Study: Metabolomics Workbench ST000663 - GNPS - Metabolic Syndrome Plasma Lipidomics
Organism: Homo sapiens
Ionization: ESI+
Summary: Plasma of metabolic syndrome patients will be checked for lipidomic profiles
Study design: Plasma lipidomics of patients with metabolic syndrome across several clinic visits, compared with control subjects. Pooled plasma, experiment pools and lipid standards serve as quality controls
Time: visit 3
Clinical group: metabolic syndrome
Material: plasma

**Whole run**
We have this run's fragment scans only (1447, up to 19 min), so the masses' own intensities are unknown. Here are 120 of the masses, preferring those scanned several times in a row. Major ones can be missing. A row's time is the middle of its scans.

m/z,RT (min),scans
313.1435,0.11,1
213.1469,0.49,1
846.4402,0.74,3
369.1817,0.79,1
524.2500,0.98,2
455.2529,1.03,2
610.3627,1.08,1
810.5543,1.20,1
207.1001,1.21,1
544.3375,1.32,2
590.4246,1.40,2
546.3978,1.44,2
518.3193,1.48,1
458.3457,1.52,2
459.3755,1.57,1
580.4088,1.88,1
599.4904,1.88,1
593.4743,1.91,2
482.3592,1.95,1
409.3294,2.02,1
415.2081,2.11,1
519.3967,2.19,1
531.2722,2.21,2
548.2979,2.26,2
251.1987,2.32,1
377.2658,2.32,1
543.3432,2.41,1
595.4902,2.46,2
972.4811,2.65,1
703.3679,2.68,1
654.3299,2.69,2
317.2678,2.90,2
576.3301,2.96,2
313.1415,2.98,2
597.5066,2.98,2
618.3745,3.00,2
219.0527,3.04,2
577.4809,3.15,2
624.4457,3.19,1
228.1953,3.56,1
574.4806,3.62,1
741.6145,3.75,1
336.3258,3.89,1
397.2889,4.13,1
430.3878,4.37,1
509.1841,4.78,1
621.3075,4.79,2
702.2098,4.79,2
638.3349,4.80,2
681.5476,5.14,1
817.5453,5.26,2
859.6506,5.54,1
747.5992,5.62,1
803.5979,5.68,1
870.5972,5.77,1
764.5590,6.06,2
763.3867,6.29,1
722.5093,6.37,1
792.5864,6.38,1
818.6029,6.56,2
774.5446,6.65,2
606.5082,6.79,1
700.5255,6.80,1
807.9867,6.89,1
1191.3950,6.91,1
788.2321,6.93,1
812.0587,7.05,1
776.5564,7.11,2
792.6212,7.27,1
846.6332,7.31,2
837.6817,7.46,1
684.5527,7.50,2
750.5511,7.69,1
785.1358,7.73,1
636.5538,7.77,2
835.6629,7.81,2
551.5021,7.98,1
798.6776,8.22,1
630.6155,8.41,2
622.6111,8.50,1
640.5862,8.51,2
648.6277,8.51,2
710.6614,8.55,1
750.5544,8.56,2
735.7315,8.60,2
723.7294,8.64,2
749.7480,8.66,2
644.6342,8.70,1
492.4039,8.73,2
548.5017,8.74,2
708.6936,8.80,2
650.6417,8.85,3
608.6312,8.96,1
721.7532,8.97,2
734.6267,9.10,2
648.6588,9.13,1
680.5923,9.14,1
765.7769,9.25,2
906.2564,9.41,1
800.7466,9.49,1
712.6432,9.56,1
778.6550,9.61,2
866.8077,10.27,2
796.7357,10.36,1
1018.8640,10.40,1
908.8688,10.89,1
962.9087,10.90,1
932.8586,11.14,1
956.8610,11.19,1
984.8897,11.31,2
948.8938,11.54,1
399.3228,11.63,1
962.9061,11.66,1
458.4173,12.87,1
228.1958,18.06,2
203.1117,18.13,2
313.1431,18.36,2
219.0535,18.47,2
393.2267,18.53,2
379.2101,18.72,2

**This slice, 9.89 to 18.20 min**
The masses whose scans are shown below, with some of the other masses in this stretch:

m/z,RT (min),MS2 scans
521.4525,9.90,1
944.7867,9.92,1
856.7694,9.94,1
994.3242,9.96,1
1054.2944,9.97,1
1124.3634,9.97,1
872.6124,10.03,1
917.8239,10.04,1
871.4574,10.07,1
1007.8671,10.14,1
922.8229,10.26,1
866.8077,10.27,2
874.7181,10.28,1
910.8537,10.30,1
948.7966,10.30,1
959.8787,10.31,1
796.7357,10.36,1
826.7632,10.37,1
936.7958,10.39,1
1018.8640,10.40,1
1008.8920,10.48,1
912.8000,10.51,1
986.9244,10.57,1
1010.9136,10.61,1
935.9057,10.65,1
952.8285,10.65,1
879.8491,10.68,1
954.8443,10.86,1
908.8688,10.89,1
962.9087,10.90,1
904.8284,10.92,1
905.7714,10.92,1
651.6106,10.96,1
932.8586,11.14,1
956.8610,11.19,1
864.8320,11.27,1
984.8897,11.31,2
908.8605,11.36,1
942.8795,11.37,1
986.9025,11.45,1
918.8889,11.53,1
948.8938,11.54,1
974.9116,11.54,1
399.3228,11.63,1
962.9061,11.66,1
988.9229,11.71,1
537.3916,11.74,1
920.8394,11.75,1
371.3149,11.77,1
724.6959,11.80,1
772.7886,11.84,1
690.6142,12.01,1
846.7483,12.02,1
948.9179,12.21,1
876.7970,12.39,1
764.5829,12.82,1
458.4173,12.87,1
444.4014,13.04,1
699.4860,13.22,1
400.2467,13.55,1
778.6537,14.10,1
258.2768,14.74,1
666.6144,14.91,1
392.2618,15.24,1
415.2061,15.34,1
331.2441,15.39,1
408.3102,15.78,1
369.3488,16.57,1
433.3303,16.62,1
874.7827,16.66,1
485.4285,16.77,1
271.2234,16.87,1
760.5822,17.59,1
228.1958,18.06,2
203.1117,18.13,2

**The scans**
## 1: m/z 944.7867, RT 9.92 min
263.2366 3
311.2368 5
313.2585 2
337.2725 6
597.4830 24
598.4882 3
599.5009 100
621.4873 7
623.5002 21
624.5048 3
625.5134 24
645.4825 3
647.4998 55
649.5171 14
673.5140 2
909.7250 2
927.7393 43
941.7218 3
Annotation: Tentative composition C56H107NNaO8+. Another ion of the same compound would help confirm this.
Assigned peaks:
- 311.2368 = C22H31O+
- 597.4830 = C37H66NaO4+
- 599.5009 = C37H68NaO4+
- 625.5134 = C39H70NaO4+

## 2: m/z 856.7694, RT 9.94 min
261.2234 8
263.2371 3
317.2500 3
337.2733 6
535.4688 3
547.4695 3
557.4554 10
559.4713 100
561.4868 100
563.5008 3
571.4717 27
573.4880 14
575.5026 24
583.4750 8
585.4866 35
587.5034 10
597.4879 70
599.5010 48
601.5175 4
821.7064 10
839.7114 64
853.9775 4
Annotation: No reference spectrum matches. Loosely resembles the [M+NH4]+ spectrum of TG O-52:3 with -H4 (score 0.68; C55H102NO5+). No formula scored well.

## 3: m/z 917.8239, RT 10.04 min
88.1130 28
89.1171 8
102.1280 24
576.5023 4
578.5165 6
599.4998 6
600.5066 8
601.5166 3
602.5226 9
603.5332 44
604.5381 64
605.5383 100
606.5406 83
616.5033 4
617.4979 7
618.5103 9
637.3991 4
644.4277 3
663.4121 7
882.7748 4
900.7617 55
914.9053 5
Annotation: Tentative composition C57H109N2O6+. Another ion of the same compound would help confirm this.
Assigned peaks:
- 88.1130 = C5H14N+
- 102.1280 = C6H16N+
- 578.5165 = C36H68NO4+
- 599.4998 = C34H67N2O6+
- 605.5383 = C38H71NO4+•
- 618.5103 = C38H68NO5+

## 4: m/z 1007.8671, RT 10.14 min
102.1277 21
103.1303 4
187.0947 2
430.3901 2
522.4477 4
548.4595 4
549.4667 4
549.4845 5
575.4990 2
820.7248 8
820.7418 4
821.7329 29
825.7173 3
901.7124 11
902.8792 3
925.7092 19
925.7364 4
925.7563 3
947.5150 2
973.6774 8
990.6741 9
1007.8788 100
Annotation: Tentative composition C64H115N2O6+. Another ion of the same compound would help confirm this.

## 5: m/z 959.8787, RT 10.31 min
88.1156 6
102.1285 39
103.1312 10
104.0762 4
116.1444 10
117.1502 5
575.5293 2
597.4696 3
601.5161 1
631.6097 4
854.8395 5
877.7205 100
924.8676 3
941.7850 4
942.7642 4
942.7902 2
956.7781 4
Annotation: Tentative composition C61H116NO6+. The selected precursor is its M+1 isotope peak.

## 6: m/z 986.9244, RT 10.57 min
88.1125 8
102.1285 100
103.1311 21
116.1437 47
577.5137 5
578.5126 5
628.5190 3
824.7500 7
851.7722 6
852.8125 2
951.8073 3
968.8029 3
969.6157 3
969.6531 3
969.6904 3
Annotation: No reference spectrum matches. No formula scored well. Low-mass fragments fit 116.1437 C7H18N+, 102.1285 C6H16N+, 88.1125 C5H14N+.

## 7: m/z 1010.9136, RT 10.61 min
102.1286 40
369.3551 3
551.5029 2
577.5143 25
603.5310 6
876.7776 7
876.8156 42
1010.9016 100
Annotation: Tentative composition C65H120NO6+. A better scan would help confirm this.
Assigned peaks:
- 603.5310 = C39H71O4+
- 876.8156 = C59H106NO3+ loss of C6H14O3
- 1010.9016 = precursor

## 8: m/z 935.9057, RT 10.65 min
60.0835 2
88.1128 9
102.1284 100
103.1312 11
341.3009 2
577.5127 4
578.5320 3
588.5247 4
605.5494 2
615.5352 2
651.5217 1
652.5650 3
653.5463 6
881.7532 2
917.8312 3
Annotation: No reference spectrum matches. No formula scored well. Low-mass fragments fit 102.1284 C6H16N+, 88.1128 C5H14N+.

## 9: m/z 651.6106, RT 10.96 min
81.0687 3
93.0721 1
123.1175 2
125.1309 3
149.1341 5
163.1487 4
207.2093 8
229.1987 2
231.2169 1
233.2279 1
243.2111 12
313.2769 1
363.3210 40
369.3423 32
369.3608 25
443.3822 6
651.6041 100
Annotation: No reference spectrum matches. No formula scored well. Low-mass fragments fit 163.1487 C12H19+, 123.1175 C9H15+.

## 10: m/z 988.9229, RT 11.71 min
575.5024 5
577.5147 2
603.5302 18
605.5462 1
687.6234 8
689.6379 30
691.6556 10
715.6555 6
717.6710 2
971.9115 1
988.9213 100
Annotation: [M+NH4]+ of TG 60:2, C63H118O6 (rule-based lipid annotation). Sum composition; the individual chains are not resolved.
Assigned peaks:
- 575.5024 = C37H67O4+
- 577.5147 = C37H69O4+
- 603.5302 = C39H71O4+
- 687.6234 = C45H83O4+
- 691.6556 = C45H87O4+
- 715.6555 = C47H87O4+
- 717.6710 = C47H89O4+
- 988.9213 = precursor

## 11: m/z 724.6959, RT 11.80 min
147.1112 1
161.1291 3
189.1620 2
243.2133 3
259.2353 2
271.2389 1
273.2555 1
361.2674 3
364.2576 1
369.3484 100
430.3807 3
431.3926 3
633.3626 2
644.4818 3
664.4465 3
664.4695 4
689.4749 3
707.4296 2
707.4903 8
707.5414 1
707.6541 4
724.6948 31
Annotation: cholesteryl ester; CE 22:1; C49H86O2; [M+NH4]+.

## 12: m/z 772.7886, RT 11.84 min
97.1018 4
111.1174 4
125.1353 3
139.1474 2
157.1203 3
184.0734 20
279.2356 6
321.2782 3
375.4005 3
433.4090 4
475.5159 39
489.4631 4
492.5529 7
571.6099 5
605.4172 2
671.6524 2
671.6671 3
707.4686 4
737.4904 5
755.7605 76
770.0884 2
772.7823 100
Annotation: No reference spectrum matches. No formula scored well. Low-mass fragments fit 111.1174 C8H15+, 97.1018 C7H13+.

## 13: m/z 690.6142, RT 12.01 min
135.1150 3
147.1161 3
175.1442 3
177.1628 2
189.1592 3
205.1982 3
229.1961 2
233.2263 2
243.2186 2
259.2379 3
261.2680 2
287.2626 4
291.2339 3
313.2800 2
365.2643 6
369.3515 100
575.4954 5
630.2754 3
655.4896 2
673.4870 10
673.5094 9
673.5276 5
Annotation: CE 20:4, C47H76O2, [M+NH4]+; cholesteryl ester by its class-specific fragments.
Assigned peaks:
- 369.3515 = C27H45+

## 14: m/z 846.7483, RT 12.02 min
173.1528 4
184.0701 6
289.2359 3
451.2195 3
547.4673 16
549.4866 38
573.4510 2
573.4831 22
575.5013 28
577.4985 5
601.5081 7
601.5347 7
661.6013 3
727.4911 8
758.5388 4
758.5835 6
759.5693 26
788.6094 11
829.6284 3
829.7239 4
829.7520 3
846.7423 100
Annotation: triacylglycerol; TG 50:3; C53H96O6; [M+NH4]+.
Assigned peaks:
- 173.1528 = C10H21O2+
- 289.2359 = C16H33O4+
- 549.4866 = C35H65O4+
- 575.5013 = C37H67O4+
- 601.5081 = C38H67NO4+•
- 829.7239 = C53H97O6+ loss of NH3

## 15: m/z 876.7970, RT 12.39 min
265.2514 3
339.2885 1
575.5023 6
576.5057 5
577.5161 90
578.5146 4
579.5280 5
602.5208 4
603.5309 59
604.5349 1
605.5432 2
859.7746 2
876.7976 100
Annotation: triacylglycerol; TG 52:2; C55H102O6; [M+NH4]+.
Assigned peaks:
- 575.5023 = C37H67O4+
- 577.5161 = C37H69O4+
- 578.5146 = C36H68NO4+
- 603.5309 = C39H71O4+
- 876.7976 = precursor

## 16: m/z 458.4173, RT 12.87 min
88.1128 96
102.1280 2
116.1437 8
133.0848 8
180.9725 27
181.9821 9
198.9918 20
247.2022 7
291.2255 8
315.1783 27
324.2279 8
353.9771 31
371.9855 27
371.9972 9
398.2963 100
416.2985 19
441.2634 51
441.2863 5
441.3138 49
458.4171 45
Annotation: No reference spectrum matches. No formula scored well. Low-mass fragments fit 116.1437 C7H18N+, 88.1128 C5H14N+.

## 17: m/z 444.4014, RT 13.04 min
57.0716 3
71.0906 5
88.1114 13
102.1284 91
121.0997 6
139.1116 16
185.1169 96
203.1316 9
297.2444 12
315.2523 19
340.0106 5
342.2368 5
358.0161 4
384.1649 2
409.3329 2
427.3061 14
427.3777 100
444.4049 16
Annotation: Ion formula C26H54NO4+; adduct and structure open. Likely class: Fatty Acyls.
Assigned peaks:
- 139.1116 = C9H15O+
- 185.1169 = C10H17O3+
- 315.2523 = C18H35O4+ loss of C8H19N
- 427.3777 = C26H51O4+ loss of NH3
- 444.4049 = precursor

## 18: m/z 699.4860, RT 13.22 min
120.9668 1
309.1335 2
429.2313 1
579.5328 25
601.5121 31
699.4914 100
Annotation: C37H73NaO8P+; most likely C37H73O8P as [M+Na]+. No structure assigned. Likely class: Glycerophospholipids.
Assigned peaks:
- 579.5328 = C35H72NaO4+ loss of C2HO4P
- 601.5121 = C37H70NaO4+ loss of H3PO4
- 699.4914 = precursor

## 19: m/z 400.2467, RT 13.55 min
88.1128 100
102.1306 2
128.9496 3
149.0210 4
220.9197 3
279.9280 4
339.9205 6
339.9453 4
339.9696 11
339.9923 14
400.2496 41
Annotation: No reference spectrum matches. Candidate ion formulas, none certain: C24H34NO4+, score 0.21. Low-mass fragments fit 88.1128 C5H14N+.

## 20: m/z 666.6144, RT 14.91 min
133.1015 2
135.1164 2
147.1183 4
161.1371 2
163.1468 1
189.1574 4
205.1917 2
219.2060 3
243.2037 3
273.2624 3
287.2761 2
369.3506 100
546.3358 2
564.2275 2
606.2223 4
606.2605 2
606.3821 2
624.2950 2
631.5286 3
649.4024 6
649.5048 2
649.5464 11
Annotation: Lipid: CE 18:2 (C45H76O2, [M+NH4]+).
Assigned peaks:
- 369.3506 = C27H45+

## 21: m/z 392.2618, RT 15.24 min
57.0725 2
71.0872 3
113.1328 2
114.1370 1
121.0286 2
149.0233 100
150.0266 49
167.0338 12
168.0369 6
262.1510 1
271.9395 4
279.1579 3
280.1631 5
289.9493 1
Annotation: Tentative composition C19H38NO7+. The call may need more than this one scan.
Assigned peaks:
- 149.0233 = C8H5O3+
- 167.0338 = C8H7O4+

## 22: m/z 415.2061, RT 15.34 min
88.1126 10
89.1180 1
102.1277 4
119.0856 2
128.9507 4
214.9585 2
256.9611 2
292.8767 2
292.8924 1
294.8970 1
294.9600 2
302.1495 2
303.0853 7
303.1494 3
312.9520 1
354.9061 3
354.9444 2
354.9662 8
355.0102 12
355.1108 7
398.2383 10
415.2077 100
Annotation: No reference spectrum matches. No formula scored well. Low-mass fragments fit 119.0856 C9H11+, 102.1277 C6H16N+, 88.1126 C5H14N+.

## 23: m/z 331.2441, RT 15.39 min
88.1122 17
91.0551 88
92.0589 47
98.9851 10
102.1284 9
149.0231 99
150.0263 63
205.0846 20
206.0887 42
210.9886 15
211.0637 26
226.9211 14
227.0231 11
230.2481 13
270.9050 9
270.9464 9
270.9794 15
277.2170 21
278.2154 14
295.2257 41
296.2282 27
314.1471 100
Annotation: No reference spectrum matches. No formula scored well. Low-mass fragments fit 102.1284 C6H16N+, 91.0551 C7H7+, 88.1122 C5H14N+. Often a marker: 91.0551 (benzyl or tropylium); isomers are possible.

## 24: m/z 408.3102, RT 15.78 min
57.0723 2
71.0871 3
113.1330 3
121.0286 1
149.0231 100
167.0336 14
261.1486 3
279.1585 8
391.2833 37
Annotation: C24H42NO4+; most likely C24H38O4 as [M+NH4]+. No structure assigned. Likely class: Benzene and substituted derivatives.
Assigned peaks:
- 149.0231 = C8H5O3+
- 167.0336 = C8H7O4+
- 279.1585 = C16H23O4+ loss of C8H19N
- 391.2833 = C24H39O4+ loss of NH3

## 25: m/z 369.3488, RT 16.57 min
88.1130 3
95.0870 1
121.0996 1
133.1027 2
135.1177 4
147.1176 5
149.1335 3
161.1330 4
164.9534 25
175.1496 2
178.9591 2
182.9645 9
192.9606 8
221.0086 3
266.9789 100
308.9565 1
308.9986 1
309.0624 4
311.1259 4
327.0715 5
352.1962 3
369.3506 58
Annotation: Tentative composition C27H45+. The call may need more than this one scan. Much of the strong signal is not assigned to this ion.

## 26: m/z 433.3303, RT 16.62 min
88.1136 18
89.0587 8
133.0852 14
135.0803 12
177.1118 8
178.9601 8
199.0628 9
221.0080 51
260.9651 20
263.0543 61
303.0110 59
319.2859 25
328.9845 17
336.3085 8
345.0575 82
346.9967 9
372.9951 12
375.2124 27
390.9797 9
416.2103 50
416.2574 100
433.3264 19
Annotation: Tentative composition C27H45O4+. The call may need more than this one scan. Much of the strong signal is not assigned to this ion.

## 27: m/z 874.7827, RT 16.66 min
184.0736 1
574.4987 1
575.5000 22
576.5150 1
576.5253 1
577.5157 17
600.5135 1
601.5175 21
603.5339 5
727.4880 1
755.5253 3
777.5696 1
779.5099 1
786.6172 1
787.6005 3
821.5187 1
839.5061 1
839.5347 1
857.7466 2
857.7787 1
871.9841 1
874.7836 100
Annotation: [M+NH4]+ of TG 52:3, C55H100O6 (rule-based lipid annotation). Sum composition; the individual chains are not resolved.
Assigned peaks:
- 575.5000 = C37H67O4+
- 577.5157 = C37H69O4+
- 601.5175 = C39H69O4+
- 603.5339 = C39H71O4+
- 874.7836 = precursor

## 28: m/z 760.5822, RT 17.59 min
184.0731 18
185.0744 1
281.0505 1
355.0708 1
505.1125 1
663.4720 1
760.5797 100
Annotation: phosphatidylcholine; PC 34:1; C42H82NO8P; [M+H]+.
Assigned peaks:
- 184.0731 = C5H15NO4P+
- 760.5797 = precursor

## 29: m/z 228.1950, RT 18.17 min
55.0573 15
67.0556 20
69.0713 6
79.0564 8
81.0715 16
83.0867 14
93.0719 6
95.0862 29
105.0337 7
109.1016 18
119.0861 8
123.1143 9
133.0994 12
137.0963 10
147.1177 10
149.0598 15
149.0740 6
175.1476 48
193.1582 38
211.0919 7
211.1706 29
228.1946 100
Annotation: Ion formula C13H26NO2+; adduct and structure open. Likely class: Fatty Acyls.
Assigned peaks:
- 95.0862 = C7H11+ loss of C6H15NO2
- 109.1016 = C8H13+ loss of C5H13NO2
- 119.0861 = C9H11+
- 147.1177 = C11H15+
- 175.1476 = C13H19+ loss of 2 H2O + NH3
- 193.1582 = C13H21O+ loss of H2O + NH3
- 211.1706 = C13H23O2+ loss of NH3
- 228.1946 = precursor

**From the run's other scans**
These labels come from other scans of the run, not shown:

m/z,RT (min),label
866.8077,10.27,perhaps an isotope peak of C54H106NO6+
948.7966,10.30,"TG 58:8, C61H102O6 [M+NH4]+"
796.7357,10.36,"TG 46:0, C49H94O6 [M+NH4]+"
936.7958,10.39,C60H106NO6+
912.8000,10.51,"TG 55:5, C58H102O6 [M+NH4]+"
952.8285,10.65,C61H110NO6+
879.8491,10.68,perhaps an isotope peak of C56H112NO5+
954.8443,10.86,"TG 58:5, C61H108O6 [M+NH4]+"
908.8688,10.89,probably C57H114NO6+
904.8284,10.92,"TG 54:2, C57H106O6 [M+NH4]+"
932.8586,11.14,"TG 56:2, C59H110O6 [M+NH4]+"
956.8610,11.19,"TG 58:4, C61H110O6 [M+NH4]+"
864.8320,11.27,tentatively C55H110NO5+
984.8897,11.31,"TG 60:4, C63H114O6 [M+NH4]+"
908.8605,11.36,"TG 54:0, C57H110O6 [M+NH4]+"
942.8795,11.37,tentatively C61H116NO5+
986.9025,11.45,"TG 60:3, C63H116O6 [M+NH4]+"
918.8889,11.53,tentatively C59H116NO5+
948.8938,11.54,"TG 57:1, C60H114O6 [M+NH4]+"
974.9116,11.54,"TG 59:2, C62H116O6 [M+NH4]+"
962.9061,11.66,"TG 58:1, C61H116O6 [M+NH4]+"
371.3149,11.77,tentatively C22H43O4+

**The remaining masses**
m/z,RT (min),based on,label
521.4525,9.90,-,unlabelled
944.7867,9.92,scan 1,tentatively C56H107NNaO8+
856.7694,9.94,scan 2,unlabelled
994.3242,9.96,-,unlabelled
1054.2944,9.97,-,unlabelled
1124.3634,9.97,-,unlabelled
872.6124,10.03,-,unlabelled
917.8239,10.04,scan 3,tentatively C57H109N2O6+
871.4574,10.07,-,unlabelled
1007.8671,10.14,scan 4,tentatively C64H115N2O6+
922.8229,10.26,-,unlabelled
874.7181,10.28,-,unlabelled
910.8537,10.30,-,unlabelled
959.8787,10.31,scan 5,perhaps an isotope peak of C61H116NO6+
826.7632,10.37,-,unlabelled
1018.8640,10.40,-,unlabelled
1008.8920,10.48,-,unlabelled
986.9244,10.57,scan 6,unlabelled
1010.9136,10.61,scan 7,tentatively C65H120NO6+
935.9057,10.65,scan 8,unlabelled
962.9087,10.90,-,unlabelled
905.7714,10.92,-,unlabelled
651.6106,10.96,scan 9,unlabelled
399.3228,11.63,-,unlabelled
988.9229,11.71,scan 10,"TG 60:2, C63H118O6 [M+NH4]+"
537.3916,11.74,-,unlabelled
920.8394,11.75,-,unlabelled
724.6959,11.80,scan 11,"CE 22:1, C49H86O2 [M+NH4]+"
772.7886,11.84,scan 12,unlabelled
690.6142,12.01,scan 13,"CE 20:4, C47H76O2 [M+NH4]+"
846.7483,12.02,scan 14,"TG 50:3, C53H96O6 [M+NH4]+"
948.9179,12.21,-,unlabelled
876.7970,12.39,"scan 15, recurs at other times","TG 52:2, C55H102O6 [M+NH4]+ (perhaps background, or a peak's tail)"
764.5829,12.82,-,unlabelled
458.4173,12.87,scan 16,unlabelled
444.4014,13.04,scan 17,C26H54NO4+
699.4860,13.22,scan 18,probably C37H73O8P [M+Na]+
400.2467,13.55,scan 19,unlabelled
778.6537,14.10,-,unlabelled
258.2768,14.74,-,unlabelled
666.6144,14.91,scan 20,"CE 18:2, C45H76O2 [M+NH4]+"
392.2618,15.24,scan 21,tentatively C19H38NO7+
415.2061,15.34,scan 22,unlabelled
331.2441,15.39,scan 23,unlabelled
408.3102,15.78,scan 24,probably C24H38O4 [M+NH4]+
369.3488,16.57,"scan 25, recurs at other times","tentatively C27H45+ (the spectrum may be mixed) (perhaps background, or a peak's tail)"
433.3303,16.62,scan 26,tentatively C27H45O4+ (the spectrum may be mixed)
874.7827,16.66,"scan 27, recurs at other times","TG 52:3, C55H100O6 [M+NH4]+ (perhaps background, or a peak's tail)"
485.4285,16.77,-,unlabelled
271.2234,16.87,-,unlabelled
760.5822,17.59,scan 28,"PC 34:1, C42H82NO8P [M+H]+"
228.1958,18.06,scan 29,C13H26NO2+
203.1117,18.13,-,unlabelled